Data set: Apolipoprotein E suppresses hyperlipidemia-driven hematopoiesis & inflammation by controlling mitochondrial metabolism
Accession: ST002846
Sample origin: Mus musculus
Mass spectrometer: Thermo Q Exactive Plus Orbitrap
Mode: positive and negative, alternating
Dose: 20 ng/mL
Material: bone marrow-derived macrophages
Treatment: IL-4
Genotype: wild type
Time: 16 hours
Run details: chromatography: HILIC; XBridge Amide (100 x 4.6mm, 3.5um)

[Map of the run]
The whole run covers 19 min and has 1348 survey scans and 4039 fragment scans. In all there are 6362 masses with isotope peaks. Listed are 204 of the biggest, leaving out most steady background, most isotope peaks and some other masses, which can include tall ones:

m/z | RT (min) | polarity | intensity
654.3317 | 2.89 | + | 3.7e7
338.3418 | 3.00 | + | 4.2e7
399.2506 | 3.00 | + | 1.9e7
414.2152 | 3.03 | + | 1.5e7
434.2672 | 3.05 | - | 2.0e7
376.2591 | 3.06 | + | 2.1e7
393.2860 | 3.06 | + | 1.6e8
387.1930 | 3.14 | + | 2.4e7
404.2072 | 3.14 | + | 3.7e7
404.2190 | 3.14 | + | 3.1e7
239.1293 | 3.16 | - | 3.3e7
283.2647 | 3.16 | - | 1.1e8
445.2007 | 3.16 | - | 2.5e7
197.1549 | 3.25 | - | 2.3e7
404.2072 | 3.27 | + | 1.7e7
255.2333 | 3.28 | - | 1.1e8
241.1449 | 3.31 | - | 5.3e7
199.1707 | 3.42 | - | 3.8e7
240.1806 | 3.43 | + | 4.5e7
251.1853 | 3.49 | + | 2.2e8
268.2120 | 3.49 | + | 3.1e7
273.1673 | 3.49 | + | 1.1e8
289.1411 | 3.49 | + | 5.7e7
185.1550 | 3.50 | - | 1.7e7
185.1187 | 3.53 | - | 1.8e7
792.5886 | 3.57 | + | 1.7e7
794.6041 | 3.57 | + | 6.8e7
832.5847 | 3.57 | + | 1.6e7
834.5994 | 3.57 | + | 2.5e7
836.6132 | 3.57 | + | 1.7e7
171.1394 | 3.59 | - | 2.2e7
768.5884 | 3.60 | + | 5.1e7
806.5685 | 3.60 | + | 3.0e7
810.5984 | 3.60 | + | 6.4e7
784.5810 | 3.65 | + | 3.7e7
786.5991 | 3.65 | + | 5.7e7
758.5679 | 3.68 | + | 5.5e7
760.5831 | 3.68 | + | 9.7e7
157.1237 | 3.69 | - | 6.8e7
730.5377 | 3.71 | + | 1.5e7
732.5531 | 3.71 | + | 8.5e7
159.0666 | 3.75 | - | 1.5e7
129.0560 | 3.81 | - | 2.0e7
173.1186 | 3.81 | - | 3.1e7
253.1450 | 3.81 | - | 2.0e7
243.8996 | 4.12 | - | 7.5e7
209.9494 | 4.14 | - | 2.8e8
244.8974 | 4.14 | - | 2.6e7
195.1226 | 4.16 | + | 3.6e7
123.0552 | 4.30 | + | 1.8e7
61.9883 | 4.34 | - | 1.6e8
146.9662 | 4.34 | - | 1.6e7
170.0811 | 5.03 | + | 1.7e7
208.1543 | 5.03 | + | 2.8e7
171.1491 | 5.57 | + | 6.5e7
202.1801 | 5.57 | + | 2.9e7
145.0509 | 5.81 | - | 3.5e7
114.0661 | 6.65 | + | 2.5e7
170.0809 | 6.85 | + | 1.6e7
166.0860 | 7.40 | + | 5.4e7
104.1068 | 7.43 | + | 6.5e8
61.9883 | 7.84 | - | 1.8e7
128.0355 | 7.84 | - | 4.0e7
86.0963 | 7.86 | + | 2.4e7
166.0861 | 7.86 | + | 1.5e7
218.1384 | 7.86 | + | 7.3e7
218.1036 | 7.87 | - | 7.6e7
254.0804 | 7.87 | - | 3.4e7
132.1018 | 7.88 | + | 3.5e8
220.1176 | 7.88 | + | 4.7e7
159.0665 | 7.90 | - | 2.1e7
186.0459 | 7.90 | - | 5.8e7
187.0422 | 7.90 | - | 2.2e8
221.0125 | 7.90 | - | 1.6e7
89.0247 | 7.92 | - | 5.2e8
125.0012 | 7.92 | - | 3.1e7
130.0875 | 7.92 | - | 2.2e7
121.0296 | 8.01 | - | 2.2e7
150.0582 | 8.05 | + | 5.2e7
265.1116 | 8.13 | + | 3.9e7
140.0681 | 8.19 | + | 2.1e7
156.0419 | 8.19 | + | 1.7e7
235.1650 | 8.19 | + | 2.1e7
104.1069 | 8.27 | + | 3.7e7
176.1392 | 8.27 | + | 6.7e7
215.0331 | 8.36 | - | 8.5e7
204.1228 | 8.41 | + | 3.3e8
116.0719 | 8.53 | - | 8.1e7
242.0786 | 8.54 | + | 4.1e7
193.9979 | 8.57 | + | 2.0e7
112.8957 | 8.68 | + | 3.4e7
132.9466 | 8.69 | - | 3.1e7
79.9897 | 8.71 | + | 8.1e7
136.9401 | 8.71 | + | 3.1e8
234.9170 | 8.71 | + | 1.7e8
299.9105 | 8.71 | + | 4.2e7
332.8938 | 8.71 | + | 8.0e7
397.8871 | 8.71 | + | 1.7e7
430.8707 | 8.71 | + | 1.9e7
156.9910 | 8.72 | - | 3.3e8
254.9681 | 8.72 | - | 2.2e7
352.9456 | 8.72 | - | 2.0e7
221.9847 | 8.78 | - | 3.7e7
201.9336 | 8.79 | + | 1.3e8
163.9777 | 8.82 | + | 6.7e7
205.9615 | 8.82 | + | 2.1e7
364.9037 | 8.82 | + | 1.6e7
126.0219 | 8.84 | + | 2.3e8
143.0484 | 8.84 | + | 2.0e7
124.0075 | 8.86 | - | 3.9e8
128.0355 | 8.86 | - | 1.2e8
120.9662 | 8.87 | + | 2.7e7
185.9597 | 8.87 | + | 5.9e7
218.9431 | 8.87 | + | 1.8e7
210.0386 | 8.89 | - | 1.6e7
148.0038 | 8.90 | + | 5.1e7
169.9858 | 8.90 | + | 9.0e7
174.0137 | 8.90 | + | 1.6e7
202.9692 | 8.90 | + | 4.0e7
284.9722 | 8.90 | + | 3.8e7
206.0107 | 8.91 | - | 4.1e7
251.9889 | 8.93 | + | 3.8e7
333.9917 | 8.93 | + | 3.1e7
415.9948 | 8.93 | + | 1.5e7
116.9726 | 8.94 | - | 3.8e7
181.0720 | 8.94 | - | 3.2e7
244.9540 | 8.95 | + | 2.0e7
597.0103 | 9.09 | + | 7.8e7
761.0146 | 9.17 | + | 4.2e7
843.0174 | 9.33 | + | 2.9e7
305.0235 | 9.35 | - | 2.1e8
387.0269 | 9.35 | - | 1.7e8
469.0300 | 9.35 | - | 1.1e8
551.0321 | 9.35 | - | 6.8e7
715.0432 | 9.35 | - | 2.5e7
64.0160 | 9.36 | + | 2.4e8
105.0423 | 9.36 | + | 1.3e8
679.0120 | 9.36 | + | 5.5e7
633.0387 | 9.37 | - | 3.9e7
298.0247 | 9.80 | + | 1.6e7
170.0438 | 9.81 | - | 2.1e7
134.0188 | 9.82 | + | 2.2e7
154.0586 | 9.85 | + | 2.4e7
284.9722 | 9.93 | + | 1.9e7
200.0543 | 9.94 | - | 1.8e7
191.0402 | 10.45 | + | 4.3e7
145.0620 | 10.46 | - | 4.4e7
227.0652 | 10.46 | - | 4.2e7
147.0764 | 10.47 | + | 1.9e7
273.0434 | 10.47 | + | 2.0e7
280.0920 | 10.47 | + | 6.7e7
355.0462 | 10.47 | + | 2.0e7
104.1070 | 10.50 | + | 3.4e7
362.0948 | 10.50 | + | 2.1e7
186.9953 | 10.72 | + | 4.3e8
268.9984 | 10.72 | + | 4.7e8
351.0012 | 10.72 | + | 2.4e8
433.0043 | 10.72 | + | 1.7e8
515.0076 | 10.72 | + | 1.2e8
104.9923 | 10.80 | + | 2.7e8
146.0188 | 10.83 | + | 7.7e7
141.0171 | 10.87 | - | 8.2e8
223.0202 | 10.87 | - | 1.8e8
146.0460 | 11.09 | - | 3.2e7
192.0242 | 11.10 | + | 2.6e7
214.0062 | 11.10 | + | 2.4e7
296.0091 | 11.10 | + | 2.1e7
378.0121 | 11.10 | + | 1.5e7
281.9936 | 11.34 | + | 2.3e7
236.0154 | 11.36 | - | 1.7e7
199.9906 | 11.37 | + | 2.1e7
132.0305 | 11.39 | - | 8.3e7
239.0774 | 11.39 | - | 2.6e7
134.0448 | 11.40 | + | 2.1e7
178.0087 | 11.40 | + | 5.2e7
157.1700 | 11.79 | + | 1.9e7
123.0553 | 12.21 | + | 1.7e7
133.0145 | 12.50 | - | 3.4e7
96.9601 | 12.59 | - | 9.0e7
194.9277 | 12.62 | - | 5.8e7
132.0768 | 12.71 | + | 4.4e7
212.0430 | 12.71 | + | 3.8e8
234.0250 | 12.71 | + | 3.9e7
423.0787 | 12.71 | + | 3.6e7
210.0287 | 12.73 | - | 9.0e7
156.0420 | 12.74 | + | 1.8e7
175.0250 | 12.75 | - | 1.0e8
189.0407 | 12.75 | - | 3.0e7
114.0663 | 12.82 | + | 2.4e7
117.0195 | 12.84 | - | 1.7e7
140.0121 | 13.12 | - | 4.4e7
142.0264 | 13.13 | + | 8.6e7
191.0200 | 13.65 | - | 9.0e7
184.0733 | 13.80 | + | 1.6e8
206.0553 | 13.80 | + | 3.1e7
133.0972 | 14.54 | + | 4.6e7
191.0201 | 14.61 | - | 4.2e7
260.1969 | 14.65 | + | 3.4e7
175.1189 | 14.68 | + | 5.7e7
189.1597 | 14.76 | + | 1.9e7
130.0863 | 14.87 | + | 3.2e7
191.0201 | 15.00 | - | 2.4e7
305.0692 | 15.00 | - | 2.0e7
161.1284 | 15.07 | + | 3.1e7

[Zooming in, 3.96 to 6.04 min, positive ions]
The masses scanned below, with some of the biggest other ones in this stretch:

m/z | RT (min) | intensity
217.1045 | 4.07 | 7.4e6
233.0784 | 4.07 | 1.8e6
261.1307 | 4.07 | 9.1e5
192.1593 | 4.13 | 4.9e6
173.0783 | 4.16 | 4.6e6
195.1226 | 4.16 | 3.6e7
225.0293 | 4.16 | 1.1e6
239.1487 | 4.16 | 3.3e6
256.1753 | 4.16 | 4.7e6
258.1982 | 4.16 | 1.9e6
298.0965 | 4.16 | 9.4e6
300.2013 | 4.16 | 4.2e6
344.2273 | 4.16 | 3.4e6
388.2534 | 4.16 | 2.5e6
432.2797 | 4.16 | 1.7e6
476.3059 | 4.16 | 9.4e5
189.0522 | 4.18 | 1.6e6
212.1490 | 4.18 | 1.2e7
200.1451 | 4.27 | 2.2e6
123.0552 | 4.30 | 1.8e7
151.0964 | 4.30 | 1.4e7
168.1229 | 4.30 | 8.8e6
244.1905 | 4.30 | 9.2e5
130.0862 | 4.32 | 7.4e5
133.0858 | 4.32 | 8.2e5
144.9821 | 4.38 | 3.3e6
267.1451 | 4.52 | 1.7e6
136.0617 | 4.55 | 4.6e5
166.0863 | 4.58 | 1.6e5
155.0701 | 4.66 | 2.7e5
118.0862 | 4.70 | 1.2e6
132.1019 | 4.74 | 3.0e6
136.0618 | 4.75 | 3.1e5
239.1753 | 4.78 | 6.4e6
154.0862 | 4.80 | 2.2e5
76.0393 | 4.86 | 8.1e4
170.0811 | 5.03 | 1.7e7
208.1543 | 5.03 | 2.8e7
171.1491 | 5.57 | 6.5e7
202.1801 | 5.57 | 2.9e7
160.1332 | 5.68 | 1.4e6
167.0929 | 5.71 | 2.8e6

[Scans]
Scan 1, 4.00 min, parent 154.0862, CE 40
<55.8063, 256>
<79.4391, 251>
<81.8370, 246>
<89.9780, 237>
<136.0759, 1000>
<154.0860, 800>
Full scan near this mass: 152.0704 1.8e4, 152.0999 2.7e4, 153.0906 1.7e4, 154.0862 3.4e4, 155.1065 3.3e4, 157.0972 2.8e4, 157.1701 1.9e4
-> C8H12NO2+; most likely C8H11NO2 as [M+H]+. No structure assigned. This scan alone may not settle the call.
Fragment ions: 136.0759: C8H10NO+ (loss of H2O); 154.0860: precursor
Structure candidates for C8H11NO2 [M+H]+, most likely first: 4-Deoxypyridoxine, Cc1ncc(CO)c(C)c1O (0.37); 5-amino-2-methyl-2-prop-2-enylfuran-3-one, C=CCC1(C)OC(N)=CC1=O (0.03); none of these (0.60)

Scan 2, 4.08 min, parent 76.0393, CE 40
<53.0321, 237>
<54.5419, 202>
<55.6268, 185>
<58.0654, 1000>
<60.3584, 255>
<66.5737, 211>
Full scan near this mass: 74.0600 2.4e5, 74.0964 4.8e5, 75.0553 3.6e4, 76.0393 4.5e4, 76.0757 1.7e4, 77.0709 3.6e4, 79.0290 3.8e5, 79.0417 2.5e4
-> Ion formula probably C2H6NO2+. This scan alone may not settle the call. Some main peaks are unassigned, so the spectrum may be mixed.

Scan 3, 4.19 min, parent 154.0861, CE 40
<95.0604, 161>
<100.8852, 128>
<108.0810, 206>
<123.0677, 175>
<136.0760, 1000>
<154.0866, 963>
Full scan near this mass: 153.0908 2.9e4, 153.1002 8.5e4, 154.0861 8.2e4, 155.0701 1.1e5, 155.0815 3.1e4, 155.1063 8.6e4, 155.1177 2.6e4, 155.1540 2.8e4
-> C8H12NO2+; most likely C8H11NO2 as [M+H]+. No structure assigned.
Fragment ions: 108.0810: C7H10N+ (loss of CH2O2); 123.0677: C7H9NO+•; 136.0760: C8H10NO+ (loss of H2O); 154.0866: precursor
Structure candidates for C8H11NO2 [M+H]+, most likely first: 4-Deoxypyridoxine, Cc1ncc(CO)c(C)c1O (0.31); 2-(2-hydroxyethyl)-6-methylpyridin-3-ol, Cc1ccc(O)c(CCO)n1 (in silico) (0.04); none of these (0.65)

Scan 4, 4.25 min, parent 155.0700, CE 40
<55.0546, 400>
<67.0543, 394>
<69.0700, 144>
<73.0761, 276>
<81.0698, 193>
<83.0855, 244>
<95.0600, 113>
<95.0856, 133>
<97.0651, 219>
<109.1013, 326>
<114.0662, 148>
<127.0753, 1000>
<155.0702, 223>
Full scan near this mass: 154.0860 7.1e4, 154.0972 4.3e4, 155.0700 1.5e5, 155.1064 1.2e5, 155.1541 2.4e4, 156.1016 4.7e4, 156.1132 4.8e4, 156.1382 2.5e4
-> Ion formula C8H11O3+; adduct and structure open.
Fragment ions: 55.0546: C4H7+ (loss of C4H4O3); 67.0543: C5H7+ (loss of C3H4O3); 69.0700: C5H9+ (loss of C3H2O3); 81.0698: C6H9+ (loss of C2H2O3); 83.0855: C6H11+ (loss of C2O3); 97.0651: C6H9O+ (loss of C2H2O2); 127.0753: C7H11O2+ (loss of CO); 155.0702: precursor

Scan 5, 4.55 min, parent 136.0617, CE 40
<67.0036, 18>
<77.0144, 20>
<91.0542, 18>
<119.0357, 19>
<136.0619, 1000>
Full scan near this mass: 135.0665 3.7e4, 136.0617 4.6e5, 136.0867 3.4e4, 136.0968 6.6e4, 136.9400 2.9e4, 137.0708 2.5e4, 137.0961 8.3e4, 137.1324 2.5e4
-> Ion formula probably C5H6N5+.
Fragment ions: 77.0144: C4HN2+ (loss of CH5N3); 119.0357: C5H3N4+ (loss of NH3); 136.0619: precursor

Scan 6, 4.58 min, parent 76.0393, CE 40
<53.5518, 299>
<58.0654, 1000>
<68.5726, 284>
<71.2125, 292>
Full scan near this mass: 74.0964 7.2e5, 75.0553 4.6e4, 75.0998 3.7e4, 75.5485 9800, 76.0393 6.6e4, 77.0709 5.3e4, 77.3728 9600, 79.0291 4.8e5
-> Ion formula C2H6NO2+; adduct and structure open. This scan alone may not settle the call. Some main peaks are unassigned, so the spectrum may be mixed.

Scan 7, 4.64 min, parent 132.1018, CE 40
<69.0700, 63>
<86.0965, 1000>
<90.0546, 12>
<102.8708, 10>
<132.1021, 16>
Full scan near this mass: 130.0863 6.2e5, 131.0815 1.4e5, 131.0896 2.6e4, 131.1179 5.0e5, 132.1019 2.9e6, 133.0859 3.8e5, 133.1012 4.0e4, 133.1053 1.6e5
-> Tentatively Leucine, CC(C)CC(N)C(=O)O or a related isomer (C6H13NO2, [M+H]+). Likely class: Carboxylic acids and derivatives.
Fragment ions: 69.0700: C5H9+ (loss of CH5NO2); 86.0965: C5H12N+ (loss of CH2O2); 132.1021: precursor
Structure candidates for C6H13NO2 [M+H]+, most likely first: Leucine, CC(C)CC(N)C(=O)O (0.27); Isoleucine, CCC(C)C(N)C(=O)O (0.10); none of these (0.63)

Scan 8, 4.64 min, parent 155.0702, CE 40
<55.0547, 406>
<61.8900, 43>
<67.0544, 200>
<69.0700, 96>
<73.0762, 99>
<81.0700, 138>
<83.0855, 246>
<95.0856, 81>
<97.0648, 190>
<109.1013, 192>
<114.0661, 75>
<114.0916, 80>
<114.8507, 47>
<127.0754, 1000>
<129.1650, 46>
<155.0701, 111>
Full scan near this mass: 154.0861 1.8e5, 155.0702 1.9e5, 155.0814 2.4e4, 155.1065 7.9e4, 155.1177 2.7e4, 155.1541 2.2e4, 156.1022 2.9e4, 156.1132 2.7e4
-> Ion formula C8H11O3+; adduct and structure open.
Fragment ions: 55.0547: C4H7+ (loss of C4H4O3); 67.0544: C5H7+ (loss of C3H4O3); 69.0700: C5H9+ (loss of C3H2O3); 81.0700: C6H9+ (loss of C2H2O3); 83.0855: C6H11+ (loss of C2O3); 97.0648: C6H9O+ (loss of C2H2O2); 127.0754: C7H11O2+ (loss of CO); 155.0701: precursor

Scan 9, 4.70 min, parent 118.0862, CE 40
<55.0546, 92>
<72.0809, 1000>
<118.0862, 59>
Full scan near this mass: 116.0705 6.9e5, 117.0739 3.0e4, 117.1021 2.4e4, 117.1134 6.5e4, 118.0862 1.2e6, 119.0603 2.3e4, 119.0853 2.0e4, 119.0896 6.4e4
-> Ion formula C5H12NO2+; adduct and structure open. Likely class: Carboxylic acids and derivatives.
Fragment ions: 55.0546: C4H7+ (loss of CH5NO2); 72.0809: C4H10N+ (loss of CH2O2); 118.0862: precursor

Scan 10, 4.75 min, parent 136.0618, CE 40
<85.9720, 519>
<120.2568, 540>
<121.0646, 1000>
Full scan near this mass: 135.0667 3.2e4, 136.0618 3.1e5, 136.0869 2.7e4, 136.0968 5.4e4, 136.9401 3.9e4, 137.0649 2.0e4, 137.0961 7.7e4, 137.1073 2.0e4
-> Ion formula probably C5H6N5+. This scan alone may not settle the call. Some main peaks are unassigned, so the spectrum may be mixed.

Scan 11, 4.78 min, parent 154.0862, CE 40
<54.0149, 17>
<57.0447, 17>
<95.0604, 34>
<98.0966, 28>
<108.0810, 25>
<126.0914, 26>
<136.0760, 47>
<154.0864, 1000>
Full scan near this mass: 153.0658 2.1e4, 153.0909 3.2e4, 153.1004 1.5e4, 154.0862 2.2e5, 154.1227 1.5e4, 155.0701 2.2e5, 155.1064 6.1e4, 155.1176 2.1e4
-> Ion formula C8H12NO2+; adduct and structure open.
Fragment ions: 98.0966: C6H12N+ (loss of C2O2); 108.0810: C7H10N+ (loss of CH2O2); 126.0914: C7H12NO+ (loss of CO); 136.0760: C8H10NO+ (loss of H2O); 154.0864: precursor

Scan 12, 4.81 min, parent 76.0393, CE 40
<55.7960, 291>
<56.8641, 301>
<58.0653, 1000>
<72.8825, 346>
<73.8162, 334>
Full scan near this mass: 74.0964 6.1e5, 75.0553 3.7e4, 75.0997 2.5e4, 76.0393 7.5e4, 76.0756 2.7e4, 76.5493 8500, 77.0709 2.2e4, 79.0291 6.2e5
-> Ion formula C2H6NO2+; adduct and structure open. This scan alone may not settle the call. Some main peaks are unassigned, so the spectrum may be mixed.

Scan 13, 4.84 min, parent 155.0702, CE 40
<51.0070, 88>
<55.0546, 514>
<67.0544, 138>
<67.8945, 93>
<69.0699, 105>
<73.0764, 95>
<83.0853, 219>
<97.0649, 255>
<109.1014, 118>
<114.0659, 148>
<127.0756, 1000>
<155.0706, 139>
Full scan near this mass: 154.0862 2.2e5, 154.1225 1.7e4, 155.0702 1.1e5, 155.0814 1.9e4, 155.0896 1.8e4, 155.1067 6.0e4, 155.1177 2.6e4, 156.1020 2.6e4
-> Ion formula C8H11O3+; adduct and structure open.
Fragment ions: 55.0546: C4H7+ (loss of C4H4O3); 67.0544: C5H7+ (loss of C3H4O3); 69.0699: C5H9+ (loss of C3H2O3); 83.0853: C6H11+ (loss of C2O3); 97.0649: C6H9O+ (loss of C2H2O2); 127.0756: C7H11O2+ (loss of CO); 155.0706: precursor

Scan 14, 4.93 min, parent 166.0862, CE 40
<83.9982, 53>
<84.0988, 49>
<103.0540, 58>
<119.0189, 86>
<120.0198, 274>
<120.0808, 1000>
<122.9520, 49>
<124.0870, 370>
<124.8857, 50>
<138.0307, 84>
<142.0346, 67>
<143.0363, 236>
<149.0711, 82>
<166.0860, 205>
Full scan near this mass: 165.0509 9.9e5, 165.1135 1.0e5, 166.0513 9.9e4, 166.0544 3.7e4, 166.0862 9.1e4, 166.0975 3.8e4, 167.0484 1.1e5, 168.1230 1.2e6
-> C9H12NO2+; most likely C9H11NO2 as [M+H]+. No structure assigned. This scan alone may not settle the call. The spectrum may be mixed.
Fragment ions: 103.0540: C8H7+ (loss of CH5NO2); 120.0198: C7H4O2+•; 120.0808: C8H10N+ (loss of CH2O2); 166.0860: precursor
Structure candidates for C9H11NO2 [M+H]+, most likely first: Phenylalanine, NC(Cc1ccccc1)C(=O)O (0.19); none of these (0.81)

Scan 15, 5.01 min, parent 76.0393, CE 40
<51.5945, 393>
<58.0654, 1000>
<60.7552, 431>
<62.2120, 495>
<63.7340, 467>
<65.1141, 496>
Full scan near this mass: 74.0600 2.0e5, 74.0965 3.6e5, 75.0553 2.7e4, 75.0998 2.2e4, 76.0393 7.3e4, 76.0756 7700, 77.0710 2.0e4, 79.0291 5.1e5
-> Ion formula probably C2H6NO2+. This scan alone may not settle the call. Some main peaks are unassigned, so the spectrum may be mixed.

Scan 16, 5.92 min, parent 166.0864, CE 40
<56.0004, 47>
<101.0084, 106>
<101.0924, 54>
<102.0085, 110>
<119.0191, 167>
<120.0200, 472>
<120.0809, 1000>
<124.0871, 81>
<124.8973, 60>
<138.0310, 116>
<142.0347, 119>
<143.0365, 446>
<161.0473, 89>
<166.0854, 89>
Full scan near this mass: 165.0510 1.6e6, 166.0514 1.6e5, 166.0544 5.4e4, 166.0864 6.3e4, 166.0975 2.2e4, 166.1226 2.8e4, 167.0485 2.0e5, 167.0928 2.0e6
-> Tentatively Phenylalanine, NC(Cc1ccccc1)C(=O)O or a related isomer (C9H11NO2, [M+H]+). The spectrum may be mixed.
Fragment ions: 120.0200: C7H4O2+•; 120.0809: C8H10N+ (loss of CH2O2); 166.0854: precursor
Structure candidates for C9H11NO2 [M+H]+, most likely first: Phenylalanine, NC(Cc1ccccc1)C(=O)O (0.41); phenyl-Alanine, CC(Nc1ccccc1)C(=O)O (0.04); none of these (0.55)

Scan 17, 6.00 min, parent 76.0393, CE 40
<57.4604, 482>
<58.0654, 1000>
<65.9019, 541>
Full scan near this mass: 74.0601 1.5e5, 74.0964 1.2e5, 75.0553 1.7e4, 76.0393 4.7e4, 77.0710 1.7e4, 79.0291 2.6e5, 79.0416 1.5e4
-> Ion formula probably C2H6NO2+. This scan alone may not settle the call. Some main peaks are unassigned, so the spectrum may be mixed.

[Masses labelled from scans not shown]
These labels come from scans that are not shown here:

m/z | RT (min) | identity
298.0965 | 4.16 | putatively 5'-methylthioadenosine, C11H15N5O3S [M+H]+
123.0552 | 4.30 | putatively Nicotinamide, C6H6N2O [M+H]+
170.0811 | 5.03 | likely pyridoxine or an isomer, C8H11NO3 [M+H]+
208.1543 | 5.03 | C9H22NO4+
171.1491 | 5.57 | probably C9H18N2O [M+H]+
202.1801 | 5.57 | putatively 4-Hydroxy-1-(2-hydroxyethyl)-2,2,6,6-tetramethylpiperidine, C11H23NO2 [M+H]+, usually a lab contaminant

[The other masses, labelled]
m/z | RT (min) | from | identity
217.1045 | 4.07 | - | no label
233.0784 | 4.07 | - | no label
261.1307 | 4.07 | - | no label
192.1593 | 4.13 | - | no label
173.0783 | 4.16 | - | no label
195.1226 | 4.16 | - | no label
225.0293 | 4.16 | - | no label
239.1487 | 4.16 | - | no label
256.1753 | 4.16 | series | likely a PEG-type polymer or detergent, in a series 44.026 Da apart in neutral mass
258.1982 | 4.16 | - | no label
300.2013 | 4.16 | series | likely a PEG-type polymer or detergent, in a series 44.026 Da apart in neutral mass
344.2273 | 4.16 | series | likely a PEG-type polymer or detergent, in a series 44.026 Da apart in neutral mass
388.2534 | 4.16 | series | likely a PEG-type polymer or detergent, in a series 44.026 Da apart in neutral mass
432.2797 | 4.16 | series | likely a PEG-type polymer or detergent, in a series 44.026 Da apart in neutral mass
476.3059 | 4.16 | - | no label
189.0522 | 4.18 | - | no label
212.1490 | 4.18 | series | likely a PEG-type polymer or detergent, in a series 44.026 Da apart in neutral mass
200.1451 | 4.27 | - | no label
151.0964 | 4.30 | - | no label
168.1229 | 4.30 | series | likely a PEG-type polymer or detergent, in a series 44.026 Da apart in neutral mass
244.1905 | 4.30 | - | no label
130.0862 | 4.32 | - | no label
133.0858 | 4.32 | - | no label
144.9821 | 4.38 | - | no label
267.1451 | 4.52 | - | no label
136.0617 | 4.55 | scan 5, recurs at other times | tentatively C5H6N5+ (perhaps background, or a peak's tail)
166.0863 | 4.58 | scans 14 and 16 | tentatively Phenylalanine or an isomer, C9H11NO2 [M+H]+ (the spectrum may be mixed)
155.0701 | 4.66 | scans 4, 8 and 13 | C8H11O3+
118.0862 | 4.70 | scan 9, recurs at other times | C5H12NO2+ (perhaps background, or a peak's tail)
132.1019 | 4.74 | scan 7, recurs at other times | tentatively Leucine or an isomer, C6H13NO2 [M+H]+ (perhaps background, or a peak's tail)
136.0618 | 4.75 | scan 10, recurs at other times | tentatively C5H6N5+ (the spectrum may be mixed) (perhaps background, or a peak's tail)
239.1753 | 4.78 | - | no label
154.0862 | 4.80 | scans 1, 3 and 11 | probably C8H11NO2 [M+H]+
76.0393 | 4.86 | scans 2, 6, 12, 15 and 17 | tentatively C2H6NO2+ (the spectrum may be mixed)
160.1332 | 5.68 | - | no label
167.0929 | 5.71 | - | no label